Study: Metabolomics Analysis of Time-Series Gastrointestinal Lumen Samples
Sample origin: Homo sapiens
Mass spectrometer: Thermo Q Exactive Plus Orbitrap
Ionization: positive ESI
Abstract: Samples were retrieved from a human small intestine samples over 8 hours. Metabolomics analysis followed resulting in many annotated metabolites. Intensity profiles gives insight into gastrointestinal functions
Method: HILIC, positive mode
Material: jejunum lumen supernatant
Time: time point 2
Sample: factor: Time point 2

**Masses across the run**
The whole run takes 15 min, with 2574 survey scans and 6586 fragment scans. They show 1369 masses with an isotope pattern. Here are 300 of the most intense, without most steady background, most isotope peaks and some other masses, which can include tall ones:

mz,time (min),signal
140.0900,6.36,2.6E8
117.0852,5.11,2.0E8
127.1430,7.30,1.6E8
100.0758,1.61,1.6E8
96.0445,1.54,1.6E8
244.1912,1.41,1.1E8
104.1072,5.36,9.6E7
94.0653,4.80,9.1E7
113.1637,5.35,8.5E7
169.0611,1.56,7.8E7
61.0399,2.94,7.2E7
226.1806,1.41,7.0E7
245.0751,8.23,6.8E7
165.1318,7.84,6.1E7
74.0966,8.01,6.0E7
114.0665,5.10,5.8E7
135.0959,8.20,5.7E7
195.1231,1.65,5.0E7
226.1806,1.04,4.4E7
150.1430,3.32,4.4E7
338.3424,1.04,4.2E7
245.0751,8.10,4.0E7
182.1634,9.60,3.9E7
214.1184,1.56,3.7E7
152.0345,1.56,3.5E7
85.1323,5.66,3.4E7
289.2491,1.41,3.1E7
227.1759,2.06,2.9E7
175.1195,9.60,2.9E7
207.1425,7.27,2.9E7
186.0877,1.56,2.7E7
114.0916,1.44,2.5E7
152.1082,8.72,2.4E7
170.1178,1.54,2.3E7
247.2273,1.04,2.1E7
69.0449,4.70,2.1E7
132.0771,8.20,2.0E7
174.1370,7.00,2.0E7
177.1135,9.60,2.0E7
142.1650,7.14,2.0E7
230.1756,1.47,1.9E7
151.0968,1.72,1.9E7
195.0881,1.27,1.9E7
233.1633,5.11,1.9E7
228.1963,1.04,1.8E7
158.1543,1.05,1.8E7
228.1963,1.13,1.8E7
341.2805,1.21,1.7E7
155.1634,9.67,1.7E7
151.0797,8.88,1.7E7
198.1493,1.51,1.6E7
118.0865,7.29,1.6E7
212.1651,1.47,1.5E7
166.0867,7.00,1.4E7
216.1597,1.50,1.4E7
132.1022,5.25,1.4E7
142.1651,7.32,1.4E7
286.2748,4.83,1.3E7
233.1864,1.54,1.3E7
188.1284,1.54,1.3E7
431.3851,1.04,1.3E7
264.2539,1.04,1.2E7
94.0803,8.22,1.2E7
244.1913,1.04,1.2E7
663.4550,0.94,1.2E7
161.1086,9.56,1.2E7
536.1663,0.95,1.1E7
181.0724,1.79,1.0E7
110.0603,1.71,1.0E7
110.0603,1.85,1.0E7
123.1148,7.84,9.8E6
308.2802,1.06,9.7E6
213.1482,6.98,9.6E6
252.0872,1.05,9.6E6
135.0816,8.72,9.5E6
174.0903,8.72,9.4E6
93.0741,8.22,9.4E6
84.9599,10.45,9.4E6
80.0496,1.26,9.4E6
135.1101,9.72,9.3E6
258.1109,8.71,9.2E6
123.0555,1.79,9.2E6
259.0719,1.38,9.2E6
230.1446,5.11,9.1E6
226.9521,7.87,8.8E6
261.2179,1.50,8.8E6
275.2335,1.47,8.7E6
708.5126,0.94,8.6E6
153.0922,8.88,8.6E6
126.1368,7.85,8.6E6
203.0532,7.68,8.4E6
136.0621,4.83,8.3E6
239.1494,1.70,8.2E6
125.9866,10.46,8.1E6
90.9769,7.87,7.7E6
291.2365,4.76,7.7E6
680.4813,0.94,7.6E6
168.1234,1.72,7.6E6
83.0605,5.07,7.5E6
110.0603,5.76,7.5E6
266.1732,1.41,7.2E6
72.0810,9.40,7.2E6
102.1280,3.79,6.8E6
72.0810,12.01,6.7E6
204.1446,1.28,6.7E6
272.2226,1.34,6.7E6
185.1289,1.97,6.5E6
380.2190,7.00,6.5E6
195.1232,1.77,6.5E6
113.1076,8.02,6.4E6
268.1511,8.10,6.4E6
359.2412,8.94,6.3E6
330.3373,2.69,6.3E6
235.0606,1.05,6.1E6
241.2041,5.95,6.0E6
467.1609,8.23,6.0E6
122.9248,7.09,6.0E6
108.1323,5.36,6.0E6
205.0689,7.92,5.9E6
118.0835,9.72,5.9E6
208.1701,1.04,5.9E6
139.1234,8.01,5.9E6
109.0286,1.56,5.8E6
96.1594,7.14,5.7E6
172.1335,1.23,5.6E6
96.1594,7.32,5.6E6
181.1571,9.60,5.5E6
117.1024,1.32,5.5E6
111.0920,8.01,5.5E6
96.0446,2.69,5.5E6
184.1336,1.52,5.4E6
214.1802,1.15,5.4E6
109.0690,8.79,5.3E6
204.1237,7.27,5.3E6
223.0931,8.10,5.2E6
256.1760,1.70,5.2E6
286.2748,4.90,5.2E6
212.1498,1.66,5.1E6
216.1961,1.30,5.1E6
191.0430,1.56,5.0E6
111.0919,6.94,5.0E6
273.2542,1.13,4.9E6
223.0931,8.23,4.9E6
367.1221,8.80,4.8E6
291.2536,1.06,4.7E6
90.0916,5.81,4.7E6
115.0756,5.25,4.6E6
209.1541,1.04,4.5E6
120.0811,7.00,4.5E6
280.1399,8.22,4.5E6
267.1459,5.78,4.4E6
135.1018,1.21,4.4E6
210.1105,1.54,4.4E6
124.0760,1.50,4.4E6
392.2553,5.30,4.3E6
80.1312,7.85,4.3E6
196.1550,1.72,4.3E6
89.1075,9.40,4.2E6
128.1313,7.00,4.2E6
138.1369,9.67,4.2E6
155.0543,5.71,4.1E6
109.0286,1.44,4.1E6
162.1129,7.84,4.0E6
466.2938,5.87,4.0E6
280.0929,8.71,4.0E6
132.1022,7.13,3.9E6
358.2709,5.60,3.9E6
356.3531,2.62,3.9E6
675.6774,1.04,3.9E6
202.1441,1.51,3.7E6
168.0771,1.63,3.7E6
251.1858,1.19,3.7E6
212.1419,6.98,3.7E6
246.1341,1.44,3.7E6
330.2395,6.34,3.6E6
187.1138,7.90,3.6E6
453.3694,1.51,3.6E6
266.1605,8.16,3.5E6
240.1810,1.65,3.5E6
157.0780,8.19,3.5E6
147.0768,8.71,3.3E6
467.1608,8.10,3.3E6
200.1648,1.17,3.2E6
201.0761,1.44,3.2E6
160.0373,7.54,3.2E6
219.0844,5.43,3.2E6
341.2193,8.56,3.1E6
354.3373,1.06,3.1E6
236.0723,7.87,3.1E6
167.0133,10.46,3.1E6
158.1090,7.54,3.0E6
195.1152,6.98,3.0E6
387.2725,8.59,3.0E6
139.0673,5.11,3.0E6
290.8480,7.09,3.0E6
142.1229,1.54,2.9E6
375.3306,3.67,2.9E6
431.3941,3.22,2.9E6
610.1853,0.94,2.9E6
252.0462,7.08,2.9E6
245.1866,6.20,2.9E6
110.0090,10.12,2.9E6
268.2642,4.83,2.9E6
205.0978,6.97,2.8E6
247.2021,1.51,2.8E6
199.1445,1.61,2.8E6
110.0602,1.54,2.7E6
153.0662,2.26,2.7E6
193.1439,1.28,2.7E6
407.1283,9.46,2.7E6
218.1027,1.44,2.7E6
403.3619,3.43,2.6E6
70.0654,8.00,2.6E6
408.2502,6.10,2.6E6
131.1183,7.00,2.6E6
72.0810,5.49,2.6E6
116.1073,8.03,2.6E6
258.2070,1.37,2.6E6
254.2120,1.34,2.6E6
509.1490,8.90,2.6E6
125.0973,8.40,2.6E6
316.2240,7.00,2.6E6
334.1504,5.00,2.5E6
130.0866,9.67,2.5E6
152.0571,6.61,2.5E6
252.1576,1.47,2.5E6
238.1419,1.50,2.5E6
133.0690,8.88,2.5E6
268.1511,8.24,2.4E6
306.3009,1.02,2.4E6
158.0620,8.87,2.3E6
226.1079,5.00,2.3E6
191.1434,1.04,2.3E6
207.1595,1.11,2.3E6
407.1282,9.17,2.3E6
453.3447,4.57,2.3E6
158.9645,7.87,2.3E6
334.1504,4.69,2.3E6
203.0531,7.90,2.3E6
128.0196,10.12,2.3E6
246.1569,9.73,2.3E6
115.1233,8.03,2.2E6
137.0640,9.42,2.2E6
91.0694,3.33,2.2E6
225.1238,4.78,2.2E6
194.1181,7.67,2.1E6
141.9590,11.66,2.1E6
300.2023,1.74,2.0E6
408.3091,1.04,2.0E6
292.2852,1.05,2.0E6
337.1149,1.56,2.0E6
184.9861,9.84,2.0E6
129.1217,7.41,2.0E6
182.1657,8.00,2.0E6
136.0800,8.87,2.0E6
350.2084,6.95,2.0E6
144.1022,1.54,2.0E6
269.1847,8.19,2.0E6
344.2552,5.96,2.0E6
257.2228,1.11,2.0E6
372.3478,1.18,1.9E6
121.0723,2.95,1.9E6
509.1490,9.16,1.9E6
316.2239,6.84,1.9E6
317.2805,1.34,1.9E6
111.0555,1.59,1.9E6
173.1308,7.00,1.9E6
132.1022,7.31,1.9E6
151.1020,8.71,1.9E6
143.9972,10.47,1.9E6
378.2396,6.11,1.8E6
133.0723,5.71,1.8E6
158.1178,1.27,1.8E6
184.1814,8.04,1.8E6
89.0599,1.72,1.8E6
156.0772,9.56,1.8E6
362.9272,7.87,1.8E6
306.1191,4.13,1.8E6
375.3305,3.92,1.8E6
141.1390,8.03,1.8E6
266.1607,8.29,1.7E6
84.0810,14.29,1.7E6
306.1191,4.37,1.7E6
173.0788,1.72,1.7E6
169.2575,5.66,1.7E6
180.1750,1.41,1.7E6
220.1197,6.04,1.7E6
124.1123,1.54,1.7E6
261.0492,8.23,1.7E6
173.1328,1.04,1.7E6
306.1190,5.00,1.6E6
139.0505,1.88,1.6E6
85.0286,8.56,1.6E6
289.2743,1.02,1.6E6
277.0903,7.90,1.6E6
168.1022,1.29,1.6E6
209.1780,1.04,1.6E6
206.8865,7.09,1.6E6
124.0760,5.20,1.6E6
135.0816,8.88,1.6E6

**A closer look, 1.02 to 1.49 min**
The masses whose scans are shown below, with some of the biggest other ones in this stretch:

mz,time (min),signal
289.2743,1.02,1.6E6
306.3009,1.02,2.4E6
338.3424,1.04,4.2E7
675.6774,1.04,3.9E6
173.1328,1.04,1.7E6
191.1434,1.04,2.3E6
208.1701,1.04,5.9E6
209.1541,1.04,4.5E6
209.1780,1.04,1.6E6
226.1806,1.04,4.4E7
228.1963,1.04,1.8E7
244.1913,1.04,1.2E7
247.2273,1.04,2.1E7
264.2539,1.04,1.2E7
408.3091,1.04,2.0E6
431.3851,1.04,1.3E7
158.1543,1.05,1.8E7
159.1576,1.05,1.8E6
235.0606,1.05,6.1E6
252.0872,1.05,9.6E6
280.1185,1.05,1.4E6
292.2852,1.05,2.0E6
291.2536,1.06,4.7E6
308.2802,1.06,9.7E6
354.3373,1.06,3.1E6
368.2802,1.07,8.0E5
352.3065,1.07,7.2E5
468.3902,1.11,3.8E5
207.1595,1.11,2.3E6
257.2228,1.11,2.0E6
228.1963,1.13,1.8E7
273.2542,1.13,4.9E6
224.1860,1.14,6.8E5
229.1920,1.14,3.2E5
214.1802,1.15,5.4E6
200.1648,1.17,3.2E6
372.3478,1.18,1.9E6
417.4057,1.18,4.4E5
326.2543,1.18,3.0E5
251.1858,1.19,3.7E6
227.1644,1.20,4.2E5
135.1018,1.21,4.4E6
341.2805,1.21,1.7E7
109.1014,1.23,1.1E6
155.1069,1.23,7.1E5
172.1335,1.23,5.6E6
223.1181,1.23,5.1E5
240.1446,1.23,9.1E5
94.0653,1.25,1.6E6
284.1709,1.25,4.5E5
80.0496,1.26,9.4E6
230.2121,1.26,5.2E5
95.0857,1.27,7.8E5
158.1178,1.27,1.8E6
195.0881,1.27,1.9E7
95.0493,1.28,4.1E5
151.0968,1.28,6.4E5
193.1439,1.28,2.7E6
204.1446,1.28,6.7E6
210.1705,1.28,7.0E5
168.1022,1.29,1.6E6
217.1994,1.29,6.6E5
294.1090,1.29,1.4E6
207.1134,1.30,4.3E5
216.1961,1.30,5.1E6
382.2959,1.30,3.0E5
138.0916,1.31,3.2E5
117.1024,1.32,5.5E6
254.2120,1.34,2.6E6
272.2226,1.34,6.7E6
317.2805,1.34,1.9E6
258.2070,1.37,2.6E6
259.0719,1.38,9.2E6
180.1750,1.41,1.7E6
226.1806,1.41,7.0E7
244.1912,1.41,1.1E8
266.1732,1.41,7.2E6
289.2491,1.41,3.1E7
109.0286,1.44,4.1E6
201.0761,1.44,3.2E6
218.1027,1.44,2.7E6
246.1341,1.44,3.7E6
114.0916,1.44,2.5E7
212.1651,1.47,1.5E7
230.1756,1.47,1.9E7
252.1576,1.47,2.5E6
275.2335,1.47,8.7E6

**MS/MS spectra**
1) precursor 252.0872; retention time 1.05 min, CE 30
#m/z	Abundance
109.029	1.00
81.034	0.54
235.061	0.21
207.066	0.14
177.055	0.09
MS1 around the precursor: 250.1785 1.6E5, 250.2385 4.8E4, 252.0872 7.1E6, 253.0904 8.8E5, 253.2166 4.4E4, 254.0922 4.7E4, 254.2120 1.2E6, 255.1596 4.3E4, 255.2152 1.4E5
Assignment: Putatively Cirsiumaldehyde (C12H10O5, [M+NH4]+): O=Cc1ccc(COCc2ccc(C=O)o2)o1.
Peaks: 235.061 C12H11O5+; 207.066 C11H11O4+; 177.055 C10H9O3+; 109.029 C6H5O2+ (*Cc1ccc(C=O)o1); 81.034 C5H5O+

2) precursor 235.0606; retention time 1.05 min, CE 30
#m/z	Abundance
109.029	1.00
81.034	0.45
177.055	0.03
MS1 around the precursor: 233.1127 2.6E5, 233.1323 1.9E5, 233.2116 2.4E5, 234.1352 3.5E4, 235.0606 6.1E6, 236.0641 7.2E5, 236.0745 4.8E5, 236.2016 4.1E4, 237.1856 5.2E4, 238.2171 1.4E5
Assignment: Comes out with scan 1, and the two masses fit one molecule, C12H10O5, as [M+NH4]+ there and [M+H]+ here. [M+H]+ of C12H10O5; a weak lead is Cirsiumaldehyde, O=Cc1ccc(COCc2ccc(C=O)o2)o1 or something close to it. (p = 0.58).
Candidates for C12H10O5 [M+H]+, with the chance of each: 28% Cirsiumaldehyde, O=Cc1ccc(COCc2ccc(C=O)o2)o1; 72% not listed
Peaks: 109.029 C6H5O2+; 81.034 C5H5O+

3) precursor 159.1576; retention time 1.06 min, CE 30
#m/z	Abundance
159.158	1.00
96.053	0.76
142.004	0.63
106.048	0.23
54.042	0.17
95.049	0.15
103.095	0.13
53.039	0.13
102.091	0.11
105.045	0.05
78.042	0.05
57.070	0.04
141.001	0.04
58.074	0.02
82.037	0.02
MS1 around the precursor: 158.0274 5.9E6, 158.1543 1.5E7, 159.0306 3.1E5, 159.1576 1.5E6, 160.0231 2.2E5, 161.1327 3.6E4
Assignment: Best ion formula, uncertain: C9H20NO+. The selected precursor is its M+1 isotope peak.

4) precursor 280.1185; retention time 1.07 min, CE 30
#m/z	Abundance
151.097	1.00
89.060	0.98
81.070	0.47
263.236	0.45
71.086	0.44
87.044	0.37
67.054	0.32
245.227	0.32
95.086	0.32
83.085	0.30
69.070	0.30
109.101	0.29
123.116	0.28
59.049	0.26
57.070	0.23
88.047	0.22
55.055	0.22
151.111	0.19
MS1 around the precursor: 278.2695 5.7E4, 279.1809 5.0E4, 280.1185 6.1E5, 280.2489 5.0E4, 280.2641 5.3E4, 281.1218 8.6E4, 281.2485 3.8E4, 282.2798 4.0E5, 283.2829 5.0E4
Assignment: Best ion formula, uncertain: C14H18NO5+. (p = 0.84).
Peaks: 123.116 C9H15+; 109.101 C8H13+; 95.086 C7H11+; 89.060 C4H9O2+; 87.044 C4H7O2+; 83.085 C6H11+; 81.070 C6H9+; 71.086 C5H11+; 69.070 C5H9+; 67.054 C5H7+; 59.049 C3H7O+; 57.070 C4H9+; 55.055 C4H7+

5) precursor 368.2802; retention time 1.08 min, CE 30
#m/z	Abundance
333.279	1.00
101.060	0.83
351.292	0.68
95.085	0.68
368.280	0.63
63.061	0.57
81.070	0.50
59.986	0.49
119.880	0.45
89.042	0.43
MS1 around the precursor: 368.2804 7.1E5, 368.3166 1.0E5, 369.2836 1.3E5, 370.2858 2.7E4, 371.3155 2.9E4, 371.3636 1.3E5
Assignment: Ion formula C21H38NO4+; adduct and structure open. A better scan would help confirm this.

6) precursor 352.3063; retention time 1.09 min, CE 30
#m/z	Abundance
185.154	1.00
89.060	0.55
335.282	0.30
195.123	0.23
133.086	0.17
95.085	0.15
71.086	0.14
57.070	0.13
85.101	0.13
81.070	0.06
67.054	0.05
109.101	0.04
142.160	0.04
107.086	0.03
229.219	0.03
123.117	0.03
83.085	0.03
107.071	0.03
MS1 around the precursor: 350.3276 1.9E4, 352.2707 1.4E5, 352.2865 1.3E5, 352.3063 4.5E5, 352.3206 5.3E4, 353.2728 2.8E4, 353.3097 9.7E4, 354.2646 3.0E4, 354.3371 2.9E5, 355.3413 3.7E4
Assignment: Small ions: 133.086 C6H13O3+, 95.085 C7H11+, 89.060 C4H9O2+, 85.101 C6H13+, 81.070 C6H9+, 71.086 C5H11+, 57.070 C4H9+. Often a marker: 133.086 (polyethylene glycol unit), 89.060 (polyethylene glycol unit); isomers are possible.

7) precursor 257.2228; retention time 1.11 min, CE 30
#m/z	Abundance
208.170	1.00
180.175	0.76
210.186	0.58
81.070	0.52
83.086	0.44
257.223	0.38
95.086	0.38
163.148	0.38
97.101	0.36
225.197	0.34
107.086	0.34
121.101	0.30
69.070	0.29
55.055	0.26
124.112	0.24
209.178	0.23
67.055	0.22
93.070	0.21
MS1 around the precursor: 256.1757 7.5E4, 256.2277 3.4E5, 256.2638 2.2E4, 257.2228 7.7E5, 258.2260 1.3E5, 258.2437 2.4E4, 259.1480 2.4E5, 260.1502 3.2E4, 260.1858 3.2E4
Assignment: Best ion formula, uncertain: C14H29N2O2+. The call may need more than this one scan. (p = 0.58).
Peaks: 257.223 C14H29N2O2+ (precursor); 225.197 C13H25N2O+; 210.186 C13H24NO+; 208.170 C13H22NO+; 180.175 C12H22N+; 163.148 C12H19+; 124.112 C8H14N+; 121.101 C9H13+; 107.086 C8H11+; 97.101 C7H13+; 95.086 C7H11+; 93.070 C7H9+; 83.086 C6H11+; 81.070 C6H9+; 69.070 C5H9+; 67.055 C5H7+; 55.055 C4H7+

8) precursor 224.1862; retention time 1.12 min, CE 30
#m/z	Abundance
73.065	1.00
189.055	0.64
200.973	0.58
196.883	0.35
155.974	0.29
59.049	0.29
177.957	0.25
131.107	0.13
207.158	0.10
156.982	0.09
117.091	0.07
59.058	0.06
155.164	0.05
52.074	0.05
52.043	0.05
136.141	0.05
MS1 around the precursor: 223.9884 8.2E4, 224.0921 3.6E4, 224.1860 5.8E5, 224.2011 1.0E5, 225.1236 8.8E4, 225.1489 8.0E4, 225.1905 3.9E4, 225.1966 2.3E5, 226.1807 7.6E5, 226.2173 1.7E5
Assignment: Ion formula C10H26NO4+; adduct and structure open. A better scan would help confirm this.

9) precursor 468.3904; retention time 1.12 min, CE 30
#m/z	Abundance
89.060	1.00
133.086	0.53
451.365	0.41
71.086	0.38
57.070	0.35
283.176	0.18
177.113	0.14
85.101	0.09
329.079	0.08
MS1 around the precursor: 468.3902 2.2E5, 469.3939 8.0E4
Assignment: [M+NH4]+ of C24H50O7; a weak lead is Hexaethylene glycol monododecyl ether, CCCCCCCCCCCCOCCOCCOCCOCCOCCOCCO or something close to it. (p = 0.66).
Peaks: 451.365 C24H51O7+; 283.176 C12H27O7+; 85.101 C6H13+; 71.086 C5H11+; 57.070 C4H9+

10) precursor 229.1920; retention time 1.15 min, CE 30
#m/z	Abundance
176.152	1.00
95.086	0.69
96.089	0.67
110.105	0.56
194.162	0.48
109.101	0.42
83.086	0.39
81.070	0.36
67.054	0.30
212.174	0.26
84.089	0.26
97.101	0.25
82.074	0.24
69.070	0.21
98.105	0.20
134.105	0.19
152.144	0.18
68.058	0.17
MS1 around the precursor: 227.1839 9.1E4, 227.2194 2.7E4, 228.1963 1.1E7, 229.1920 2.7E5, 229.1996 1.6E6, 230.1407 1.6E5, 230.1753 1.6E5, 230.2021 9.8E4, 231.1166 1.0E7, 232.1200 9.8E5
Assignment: Small ions: 152.144 C10H18N+, 109.101 C8H13+, 97.101 C7H13+, 95.086 C7H11+, 83.086 C6H11+, 81.070 C6H9+, 69.070 C5H9+, 67.054 C5H7+. The spectrum may be mixed.

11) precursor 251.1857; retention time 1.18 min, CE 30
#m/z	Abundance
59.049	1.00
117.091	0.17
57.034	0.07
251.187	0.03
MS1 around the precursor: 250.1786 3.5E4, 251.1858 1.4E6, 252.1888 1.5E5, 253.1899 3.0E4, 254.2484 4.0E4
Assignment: Tentatively Tetrapropylene glycol, CC(O)COC(C)COC(C)COC(C)CO (C12H26O5, [M+H]+). (p = 0.53).
Candidates for C12H26O5 [M+H]+, with the chance of each: 53% Tetrapropylene glycol, CC(O)COC(C)COC(C)COC(C)CO; 7% CC(O)COCC(C)OC(C)COCC(C)O; 6% 1-[2-[2-(2-hydroxypropoxy)propoxy]propoxy]propan-2-ol, CC(O)COCC(C)OCC(C)OCC(C)O; 4% 3-[3-[3-(3-hydroxypropoxy)propoxy]propoxy]propan-1-ol, OCCCOCCCOCCCOCCCO; 30% not listed
Peaks: 251.187 C12H27O5+ (precursor); 117.091 C6H13O2+; 59.049 C3H7O+; 57.034 C3H5O+

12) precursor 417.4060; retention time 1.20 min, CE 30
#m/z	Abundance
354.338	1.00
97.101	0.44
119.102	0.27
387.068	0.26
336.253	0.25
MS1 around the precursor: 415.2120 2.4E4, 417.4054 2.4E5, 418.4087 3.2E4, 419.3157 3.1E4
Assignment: Small ions: 97.101 C7H13+. Tentative formulas, best first: C24H53N2O3+, score 0.14.

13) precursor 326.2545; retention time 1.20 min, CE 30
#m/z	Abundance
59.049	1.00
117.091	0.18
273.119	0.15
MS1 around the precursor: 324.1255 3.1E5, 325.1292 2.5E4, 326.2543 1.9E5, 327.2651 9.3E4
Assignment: Best ion formula, uncertain: C15H36NO6+. (p = 0.83).
Candidates for C15H32O6 [M+NH4]+, with the chance of each: 15% PPG (5), CC(O)COC(C)COC(C)COC(C)COC(C)CO; 85% not listed
Peaks: 117.091 C6H13O2+; 59.049 C3H7O+

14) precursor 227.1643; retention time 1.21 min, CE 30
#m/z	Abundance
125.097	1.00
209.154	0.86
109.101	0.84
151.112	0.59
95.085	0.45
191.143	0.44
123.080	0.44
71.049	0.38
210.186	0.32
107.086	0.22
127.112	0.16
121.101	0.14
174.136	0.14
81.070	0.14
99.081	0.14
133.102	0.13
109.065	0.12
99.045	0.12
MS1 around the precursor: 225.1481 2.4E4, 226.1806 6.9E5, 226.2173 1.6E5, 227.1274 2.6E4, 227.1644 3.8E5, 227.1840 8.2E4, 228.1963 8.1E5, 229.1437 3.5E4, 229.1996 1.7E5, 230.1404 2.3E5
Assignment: Likely formula C13H22O3 ([M+H]+, ion C13H23O3+). (p = 0.79).
Peaks: 209.154 C13H21O2+; 191.143 C13H19O+; 151.112 C10H15O+; 133.102 C10H13+; 127.112 C8H15O+; 125.097 C8H13O+; 123.080 C8H11O+; 121.101 C9H13+; 109.101 C8H13+; 109.065 C7H9O+; 107.086 C8H11+; 99.081 C6H11O+; 99.045 C5H7O2+; 95.085 C7H11+; 81.070 C6H9+; 71.049 C4H7O+

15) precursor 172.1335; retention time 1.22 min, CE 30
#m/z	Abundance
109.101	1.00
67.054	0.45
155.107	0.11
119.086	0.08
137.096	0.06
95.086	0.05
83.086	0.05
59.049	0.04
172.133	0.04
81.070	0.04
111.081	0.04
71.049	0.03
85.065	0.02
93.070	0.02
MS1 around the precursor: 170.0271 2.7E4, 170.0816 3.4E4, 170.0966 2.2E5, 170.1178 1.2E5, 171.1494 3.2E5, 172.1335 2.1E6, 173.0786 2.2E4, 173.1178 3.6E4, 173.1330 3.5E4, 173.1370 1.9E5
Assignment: Ion formula C9H18NO2+; adduct and structure open. (p = 1.00).
Peaks: 172.133 C9H18NO2+ (precursor); 155.107 C9H15O2+; 137.096 C9H13O+; 119.086 C9H11+; 109.101 C8H13+; 95.086 C7H11+; 83.086 C6H11+; 81.070 C6H9+; 67.054 C5H7+; 59.049 C3H7O+

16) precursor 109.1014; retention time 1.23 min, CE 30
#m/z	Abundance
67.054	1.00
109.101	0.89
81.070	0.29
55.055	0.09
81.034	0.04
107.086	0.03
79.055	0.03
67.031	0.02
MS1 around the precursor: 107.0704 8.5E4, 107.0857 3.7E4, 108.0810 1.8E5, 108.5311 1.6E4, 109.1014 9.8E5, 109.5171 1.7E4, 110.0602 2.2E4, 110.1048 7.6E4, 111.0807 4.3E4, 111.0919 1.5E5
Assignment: Elutes with scan 15, which has this ion among its fragments, so it may be a piece broken off in the ion source. Without that clue: Ion formula C8H13+; adduct and structure open. (p = 1.00).
Peaks: 109.101 C8H13+ (precursor); 81.070 C6H9+; 67.054 C5H7+; 55.055 C4H7+

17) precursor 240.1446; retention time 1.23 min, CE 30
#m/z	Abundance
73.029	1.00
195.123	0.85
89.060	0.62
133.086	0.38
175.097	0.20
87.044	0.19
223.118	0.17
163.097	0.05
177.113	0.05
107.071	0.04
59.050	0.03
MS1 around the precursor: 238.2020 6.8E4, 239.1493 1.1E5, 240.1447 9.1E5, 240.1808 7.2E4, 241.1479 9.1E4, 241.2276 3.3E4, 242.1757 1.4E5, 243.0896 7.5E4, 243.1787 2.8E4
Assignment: Ion formula C9H22NO6+; adduct and structure open. (p = 1.00).
Peaks: 223.118 C9H19O6+; 195.123 C8H19O5+; 177.113 C8H17O4+; 175.097 C8H15O4+; 163.097 C7H15O4+; 133.086 C6H13O3+; 107.071 C4H11O3+; 89.060 C4H9O2+; 87.044 C4H7O2+; 73.029 C3H5O2+

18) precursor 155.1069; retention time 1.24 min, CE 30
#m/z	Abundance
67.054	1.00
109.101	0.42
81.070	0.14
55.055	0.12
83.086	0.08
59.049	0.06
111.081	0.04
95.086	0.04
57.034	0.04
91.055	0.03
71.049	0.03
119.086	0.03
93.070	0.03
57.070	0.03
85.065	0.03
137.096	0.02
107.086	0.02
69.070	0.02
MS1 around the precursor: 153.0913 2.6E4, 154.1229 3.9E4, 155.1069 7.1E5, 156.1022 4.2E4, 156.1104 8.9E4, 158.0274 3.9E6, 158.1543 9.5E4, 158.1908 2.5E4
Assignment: Appears at about the same time as scan 15, which has this ion among its fragments, so it may be a piece broken off in the ion source. Going by this scan only: Ion formula C9H15O2+; adduct and structure open. Possibly formed in the source. (p = 1.00).
Peaks: 111.081 C7H11O+; 109.101 C8H13+; 95.086 C7H11+; 83.086 C6H11+; 81.070 C6H9+; 67.054 C5H7+; 59.049 C3H7O+; 55.055 C4H7+

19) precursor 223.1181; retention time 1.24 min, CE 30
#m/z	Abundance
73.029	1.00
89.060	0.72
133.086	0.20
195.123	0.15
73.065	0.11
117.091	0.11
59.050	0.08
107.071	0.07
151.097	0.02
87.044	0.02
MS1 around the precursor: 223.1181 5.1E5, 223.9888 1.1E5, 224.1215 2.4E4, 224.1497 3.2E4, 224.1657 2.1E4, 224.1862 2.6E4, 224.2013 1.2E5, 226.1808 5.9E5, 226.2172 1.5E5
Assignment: Appears at about the same time as scan 17, whose fragments include this mass, so it may be a piece broken off in the ion source. Without that clue: Ion formula C9H19O6+; adduct and structure open. (p = 1.00).
Peaks: 195.123 C8H19O5+; 133.086 C6H13O3+; 117.091 C6H13O2+; 107.071 C4H11O3+; 89.060 C4H9O2+; 73.065 C4H9O+; 73.029 C3H5O2+; 59.050 C3H7O+

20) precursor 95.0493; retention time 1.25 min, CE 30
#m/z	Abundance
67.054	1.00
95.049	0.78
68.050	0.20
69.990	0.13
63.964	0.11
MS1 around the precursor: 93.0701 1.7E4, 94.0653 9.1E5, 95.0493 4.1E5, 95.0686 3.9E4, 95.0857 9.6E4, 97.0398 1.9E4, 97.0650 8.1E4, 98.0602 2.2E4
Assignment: Ion formula C6H7O+; adduct and structure open. (p = 0.93).
Peaks: 95.049 C6H7O+ (precursor); 67.054 C5H7+

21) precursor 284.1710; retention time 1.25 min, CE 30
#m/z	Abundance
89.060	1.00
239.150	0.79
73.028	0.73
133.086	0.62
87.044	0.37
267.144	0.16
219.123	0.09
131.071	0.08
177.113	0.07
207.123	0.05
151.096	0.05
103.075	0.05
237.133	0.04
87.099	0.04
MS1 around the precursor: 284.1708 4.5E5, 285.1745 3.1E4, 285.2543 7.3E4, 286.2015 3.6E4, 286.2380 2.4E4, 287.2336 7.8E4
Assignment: Ion formula C11H26NO7+; adduct and structure open. (p = 0.96).
Peaks: 267.144 C11H23O7+; 239.150 C10H23O6+; 237.133 C10H21O6+; 219.123 C10H19O5+; 207.123 C9H19O5+; 177.113 C8H17O4+; 151.096 C6H15O4+; 133.086 C6H13O3+; 131.071 C6H11O3+; 103.075 C5H11O2+; 89.060 C4H9O2+; 87.044 C4H7O2+; 73.028 C3H5O2+

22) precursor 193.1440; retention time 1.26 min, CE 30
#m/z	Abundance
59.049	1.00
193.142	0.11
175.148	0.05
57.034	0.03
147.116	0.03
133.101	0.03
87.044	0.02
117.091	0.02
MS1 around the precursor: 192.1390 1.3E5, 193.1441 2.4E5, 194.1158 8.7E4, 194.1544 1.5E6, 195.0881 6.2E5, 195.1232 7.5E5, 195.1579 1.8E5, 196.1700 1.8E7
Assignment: Likely formula C9H20O4 ([M+H]+, ion C9H21O4+). (p = 0.97).
Candidates for C9H20O4 [M+H]+, with the chance of each: 19% 2-[2-(2-hydroxypropoxy)propoxy]propan-1-ol, CC(O)COC(C)COC(C)CO; 10% 1-[2-(2-hydroxypropoxy)propoxy]propan-2-ol, CC(O)COCC(C)OCC(C)O; 7% 3-[3-(3-hydroxypropoxy)propoxy]propan-1-ol, OCCCOCCCOCCCO; 64% not listed
Peaks: 193.142 C9H21O4+ (precursor); 59.049 C3H7O+

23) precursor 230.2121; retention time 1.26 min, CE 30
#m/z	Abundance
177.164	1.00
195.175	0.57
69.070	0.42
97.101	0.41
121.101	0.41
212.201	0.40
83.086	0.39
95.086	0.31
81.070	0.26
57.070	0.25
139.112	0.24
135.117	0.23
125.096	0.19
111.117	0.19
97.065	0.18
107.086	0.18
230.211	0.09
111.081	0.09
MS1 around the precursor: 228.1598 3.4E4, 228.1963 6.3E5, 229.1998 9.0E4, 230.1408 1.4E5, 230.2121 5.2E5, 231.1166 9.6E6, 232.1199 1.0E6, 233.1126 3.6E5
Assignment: Likely formula C13H27NO2 ([M+H]+, ion C13H28NO2+). (p = 0.81). Likely class: Fatty Acyls.
Candidates for C13H27NO2 [M+H]+, with the chance of each: 7% NC(=O)CCCCCCCCCCCCO (in silico); 5% 13-amino-tridecanoic acid, NCCCCCCCCCCCCC(=O)O; 5% 12-aminotridecanoic acid, CC(N)CCCCCCCCCCC(=O)O; 83% not listed
Peaks: 230.211 C13H28NO2+ (precursor); 212.201 C13H26NO+; 195.175 C13H23O+; 177.164 C13H21+; 135.117 C10H15+; 125.096 C8H13O+; 121.101 C9H13+; 111.117 C8H15+; 111.081 C7H11O+; 107.086 C8H11+; 97.101 C7H13+; 97.065 C6H9O+; 95.086 C7H11+; 83.086 C6H11+; 81.070 C6H9+; 69.070 C5H9+; 57.070 C4H9+

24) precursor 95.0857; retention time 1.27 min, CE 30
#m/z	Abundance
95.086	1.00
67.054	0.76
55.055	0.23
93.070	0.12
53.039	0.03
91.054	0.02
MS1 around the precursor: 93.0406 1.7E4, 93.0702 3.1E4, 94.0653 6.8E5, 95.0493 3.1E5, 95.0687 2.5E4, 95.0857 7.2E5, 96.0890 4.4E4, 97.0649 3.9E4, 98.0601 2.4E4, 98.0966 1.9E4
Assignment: Elutes with scan 23, which has this ion among its fragments, so it may be a piece formed before the scan. From this scan alone: Ion formula C7H11+; adduct and structure open. (p = 1.00).
Peaks: 95.086 C7H11+ (precursor); 67.054 C5H7+; 55.055 C4H7+

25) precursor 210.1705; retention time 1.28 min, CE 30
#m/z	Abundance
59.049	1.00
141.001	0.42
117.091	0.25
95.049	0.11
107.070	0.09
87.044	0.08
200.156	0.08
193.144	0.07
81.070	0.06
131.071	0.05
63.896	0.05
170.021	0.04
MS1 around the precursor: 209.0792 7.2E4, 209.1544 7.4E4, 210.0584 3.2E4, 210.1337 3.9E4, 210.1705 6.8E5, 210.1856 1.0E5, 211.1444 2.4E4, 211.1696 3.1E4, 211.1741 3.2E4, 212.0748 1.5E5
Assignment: Comes out with scan 22, and together they fit one molecule, C9H20O4, as [M+H]+ there and [M+NH4]+ here. So this ion is probably C9H24NO4+.
Peaks: 193.144 C9H21O4+; 117.091 C6H13O2+; 107.070 C4H11O3+; 95.049 C6H7O+; 87.044 C4H7O2+; 81.070 C6H9+; 59.049 C3H7O+

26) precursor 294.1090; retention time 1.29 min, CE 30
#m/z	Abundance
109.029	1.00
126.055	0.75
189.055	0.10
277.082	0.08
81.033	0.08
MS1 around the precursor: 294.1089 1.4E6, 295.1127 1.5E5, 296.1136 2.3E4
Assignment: Likely formula C13H12N2O5 ([M+NH4]+, ion C13H16N3O5+). (p = 0.71).
Candidates for C13H12N2O5 [M+NH4]+, with the chance of each: 12% O=Cc1ccc(CNC(=O)NCc2ccc(C=O)o2)o1 (in silico); 88% not listed
Peaks: 277.082 C13H13N2O5+; 189.055 C11H9O3+; 126.055 C6H8NO2+; 109.029 C6H5O2+; 81.033 C5H5O+

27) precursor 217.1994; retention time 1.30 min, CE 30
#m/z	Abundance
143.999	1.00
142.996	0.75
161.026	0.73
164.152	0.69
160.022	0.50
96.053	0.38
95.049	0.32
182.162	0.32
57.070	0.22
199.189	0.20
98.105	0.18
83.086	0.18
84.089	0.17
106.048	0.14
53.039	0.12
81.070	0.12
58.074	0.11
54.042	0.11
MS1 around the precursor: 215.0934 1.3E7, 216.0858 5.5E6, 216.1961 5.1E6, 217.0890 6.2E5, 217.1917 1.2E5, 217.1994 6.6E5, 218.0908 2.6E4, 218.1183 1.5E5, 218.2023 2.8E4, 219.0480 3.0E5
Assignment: Mass differences fit H2O + NH3 to 182.162. Small ions: 57.070 C4H9+. The spectrum may be mixed.

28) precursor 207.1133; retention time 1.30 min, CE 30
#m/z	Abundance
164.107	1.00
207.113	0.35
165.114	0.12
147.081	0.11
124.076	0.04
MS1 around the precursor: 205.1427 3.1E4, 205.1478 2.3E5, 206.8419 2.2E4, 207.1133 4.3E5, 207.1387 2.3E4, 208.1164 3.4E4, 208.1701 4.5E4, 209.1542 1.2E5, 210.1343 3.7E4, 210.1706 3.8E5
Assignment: Best ion formula, uncertain: C11H15N2O2+. (p = 0.78).
Candidates for C11H14N2O2 [M+H]+, with the chance of each: 12% 4-(4-methoxy-3-methylphenyl)-4,5-dihydro-1,3-oxazol-2-amine, COc1ccc(C2COC(N)=N2)cc1C; 88% not listed
Peaks: 207.113 C11H15N2O2+ (precursor); 164.107 C10H14NO+; 147.081 C10H11O+

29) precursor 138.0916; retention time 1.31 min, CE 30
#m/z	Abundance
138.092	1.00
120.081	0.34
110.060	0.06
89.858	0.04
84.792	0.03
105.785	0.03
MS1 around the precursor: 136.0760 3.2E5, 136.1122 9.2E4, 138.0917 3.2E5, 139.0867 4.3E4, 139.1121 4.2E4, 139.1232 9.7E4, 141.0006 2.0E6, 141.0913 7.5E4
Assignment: Likely formula C8H11NO ([M+H]+, ion C8H12NO+). (p = 0.97).
Peaks: 138.092 C8H12NO+ (precursor); 120.081 C8H10N+; 110.060 C6H8NO+

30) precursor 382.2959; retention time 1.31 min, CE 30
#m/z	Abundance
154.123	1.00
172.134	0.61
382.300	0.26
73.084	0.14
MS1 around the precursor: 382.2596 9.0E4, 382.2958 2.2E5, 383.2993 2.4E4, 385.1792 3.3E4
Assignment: Best ion formula, uncertain: C22H40NO4+. (p = 0.52).
Peaks: 382.300 C22H40NO4+ (precursor); 172.134 C9H18NO2+; 154.123 C9H16NO+

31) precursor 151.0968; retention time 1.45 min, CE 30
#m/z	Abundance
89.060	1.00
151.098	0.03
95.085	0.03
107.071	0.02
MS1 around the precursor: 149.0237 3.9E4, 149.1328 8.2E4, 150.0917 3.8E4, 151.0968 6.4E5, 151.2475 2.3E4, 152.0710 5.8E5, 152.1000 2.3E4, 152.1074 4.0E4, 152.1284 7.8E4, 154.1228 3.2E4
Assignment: Likely formula C6H14O4 ([M+H]+, ion C6H15O4+). (p = 0.78).
Candidates for C6H14O4 [M+H]+, with the chance of each: 41% Triethylene glycol, OCCOCCOCCO; 59% not listed
Peaks: 151.098 C6H15O4+ (precursor); 89.060 C4H9O2+

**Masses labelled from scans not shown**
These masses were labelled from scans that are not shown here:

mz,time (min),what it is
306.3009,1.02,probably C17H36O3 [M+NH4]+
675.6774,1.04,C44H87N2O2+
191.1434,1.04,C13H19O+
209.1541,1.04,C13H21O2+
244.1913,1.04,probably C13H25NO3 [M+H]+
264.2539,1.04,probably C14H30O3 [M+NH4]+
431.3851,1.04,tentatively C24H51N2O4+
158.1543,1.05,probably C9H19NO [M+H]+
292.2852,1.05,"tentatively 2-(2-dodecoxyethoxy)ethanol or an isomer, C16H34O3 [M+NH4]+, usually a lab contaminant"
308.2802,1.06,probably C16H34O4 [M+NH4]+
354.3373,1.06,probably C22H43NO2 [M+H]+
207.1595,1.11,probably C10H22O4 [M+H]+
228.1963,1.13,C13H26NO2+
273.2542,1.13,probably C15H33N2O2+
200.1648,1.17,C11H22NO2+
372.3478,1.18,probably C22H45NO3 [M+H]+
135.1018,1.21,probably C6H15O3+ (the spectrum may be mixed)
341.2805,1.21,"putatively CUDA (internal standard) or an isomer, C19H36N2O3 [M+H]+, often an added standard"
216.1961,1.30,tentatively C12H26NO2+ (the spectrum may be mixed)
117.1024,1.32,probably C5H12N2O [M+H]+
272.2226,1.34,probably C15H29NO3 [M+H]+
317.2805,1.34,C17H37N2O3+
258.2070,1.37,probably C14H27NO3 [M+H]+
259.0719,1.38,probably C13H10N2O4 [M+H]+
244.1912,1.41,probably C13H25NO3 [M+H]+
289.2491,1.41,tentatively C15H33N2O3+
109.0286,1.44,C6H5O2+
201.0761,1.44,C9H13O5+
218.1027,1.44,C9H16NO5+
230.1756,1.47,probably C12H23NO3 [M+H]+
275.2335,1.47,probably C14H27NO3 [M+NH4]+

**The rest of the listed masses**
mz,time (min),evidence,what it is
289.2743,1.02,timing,probably [M+H]+ of the molecule that gives 306.3009 (C17H36O3)
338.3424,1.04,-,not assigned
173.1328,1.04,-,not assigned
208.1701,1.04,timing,probably [M+H-2H2O]+ of the molecule that gives 244.1913 (C13H25NO3)
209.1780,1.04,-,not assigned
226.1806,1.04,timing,probably [M+H-H2O]+ of the molecule that gives 244.1913 (C13H25NO3)
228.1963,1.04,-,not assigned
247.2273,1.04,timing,probably [M+H]+ of the molecule that gives 264.2539 (C14H30O3)
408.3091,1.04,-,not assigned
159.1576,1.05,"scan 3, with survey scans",probably an isotope peak of 158.1543
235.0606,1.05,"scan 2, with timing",probably [M+H]+ of the molecule that gives 252.0872 (putatively Cirsiumaldehyde)
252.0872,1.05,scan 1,"putatively Cirsiumaldehyde, C12H10O5 [M+NH4]+"
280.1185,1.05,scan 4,tentatively C14H18NO5+
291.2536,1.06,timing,probably [M+H]+ of the molecule that gives 308.2802 (C16H34O4)
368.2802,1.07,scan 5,probably C21H38NO4+
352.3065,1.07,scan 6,not assigned
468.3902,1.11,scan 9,"tentatively Hexaethylene glycol monododecyl ether or an isomer, C24H50O7 [M+NH4]+, usually a lab contaminant"
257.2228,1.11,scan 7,tentatively C14H29N2O2+
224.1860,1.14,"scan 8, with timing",probably [M+NH4]+ of the molecule that gives 207.1595 (C10H22O4)
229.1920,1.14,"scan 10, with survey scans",probably an isotope peak of 228.1963
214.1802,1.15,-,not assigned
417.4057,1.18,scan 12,not assigned
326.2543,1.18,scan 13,tentatively C15H36NO6+
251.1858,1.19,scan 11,"tentatively Tetrapropylene glycol, C12H26O5 [M+H]+, usually a lab contaminant"
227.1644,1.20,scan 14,probably C13H22O3 [M+H]+
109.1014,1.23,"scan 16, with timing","C8H13+, probably an in-source fragment of the molecule that gives 172.1335 (C9H18NO2+)"
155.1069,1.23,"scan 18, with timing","C9H15O2+, probably an in-source fragment of the molecule that gives 172.1335 (C9H18NO2+)"
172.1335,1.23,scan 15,C9H18NO2+
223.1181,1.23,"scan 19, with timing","C9H19O6+, probably an in-source fragment of the molecule that gives 240.1446 (C9H22NO6+)"
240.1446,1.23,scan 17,C9H22NO6+
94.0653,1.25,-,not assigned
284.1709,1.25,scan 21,C11H26NO7+
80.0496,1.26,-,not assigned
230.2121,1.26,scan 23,probably C13H27NO2 [M+H]+
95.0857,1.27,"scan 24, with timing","C7H11+, probably an in-source fragment of the molecule that gives 230.2121 (C13H27NO2)"
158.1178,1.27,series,"likely a PEG-type polymer or detergent, in a series 44.026 Da apart in neutral mass"
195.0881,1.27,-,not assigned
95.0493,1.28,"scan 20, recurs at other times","C6H7O+ (perhaps background, or a peak's tail)"
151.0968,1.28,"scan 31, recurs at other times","probably C6H14O4 [M+H]+ (perhaps background, or a peak's tail)"
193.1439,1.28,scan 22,probably C9H20O4 [M+H]+
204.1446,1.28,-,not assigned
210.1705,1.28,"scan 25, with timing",probably [M+NH4]+ of the molecule that gives 193.1439 (C9H20O4)
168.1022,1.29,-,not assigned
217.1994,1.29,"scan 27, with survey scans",probably an isotope peak of 216.1961
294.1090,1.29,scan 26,probably C13H12N2O5 [M+NH4]+
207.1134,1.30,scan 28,tentatively C11H15N2O2+
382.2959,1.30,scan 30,tentatively C22H40NO4+
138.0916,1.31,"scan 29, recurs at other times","probably C8H11NO [M+H]+ (perhaps background, or a peak's tail)"
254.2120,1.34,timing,probably [M+H-H2O]+ of the molecule that gives 272.2226 (C15H29NO3)
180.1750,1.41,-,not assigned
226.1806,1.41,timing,probably [M+H-H2O]+ of the molecule that gives 244.1912 (C13H25NO3)
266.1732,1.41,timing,probably [M+Na]+ of the molecule that gives 244.1912 (C13H25NO3)
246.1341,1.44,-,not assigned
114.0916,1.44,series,"likely a PEG-type polymer or detergent, in a series 44.026 Da apart in neutral mass"
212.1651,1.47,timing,probably [M+H-H2O]+ of the molecule that gives 230.1756 (C12H23NO3)
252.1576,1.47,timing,probably [M+Na]+ of the molecule that gives 230.1756 (C12H23NO3)

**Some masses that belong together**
- At 1.02 min, 2 masses probably come from one molecule, C17H36O3: 306.3009 [M+NH4]+ and 289.2743 [M+H]+.
- At 1.04 min, 2 masses probably come from one molecule, C14H30O3: 264.2539 [M+NH4]+ and 247.2273 [M+H]+.
- At 1.04 min, 3 masses probably come from one molecule, C13H25NO3: 244.1913 [M+H]+, 226.1806 [M+H-H2O]+ and 208.1701 [M+H-2H2O]+.
- At 1.05 min, 2 masses probably come from one molecule, putatively Cirsiumaldehyde (C12H10O5): 252.0872 [M+NH4]+ and 235.0606 [M+H]+.
- At 1.06 min, 2 masses probably come from one molecule, C16H34O4: 308.2802 [M+NH4]+ and 291.2536 [M+H]+.
- At 1.11 min, 2 masses probably come from one molecule, C10H22O4: 207.1595 [M+H]+ and 224.1860 [M+NH4]+.
- At 1.26 min, 2 masses probably come from one molecule, C13H27NO2: 230.2121 [M+H]+ and 95.0857 fragment.
- At 1.28 min, 2 masses probably come from one molecule, C9H20O4: 193.1439 [M+H]+ and 210.1705 [M+NH4]+.
- At 1.34 min, 2 masses probably come from one molecule, C15H29NO3: 272.2226 [M+H]+ and 254.2120 [M+H-H2O]+.
- At 1.41 min, 3 masses probably come from one molecule, C13H25NO3: 244.1912 [M+H]+, 266.1732 [M+Na]+ and 226.1806 [M+H-H2O]+.
- At 1.47 min, 3 masses probably come from one molecule, C12H23NO3: 230.1756 [M+H]+, 252.1576 [M+Na]+ and 212.1651 [M+H-H2O]+.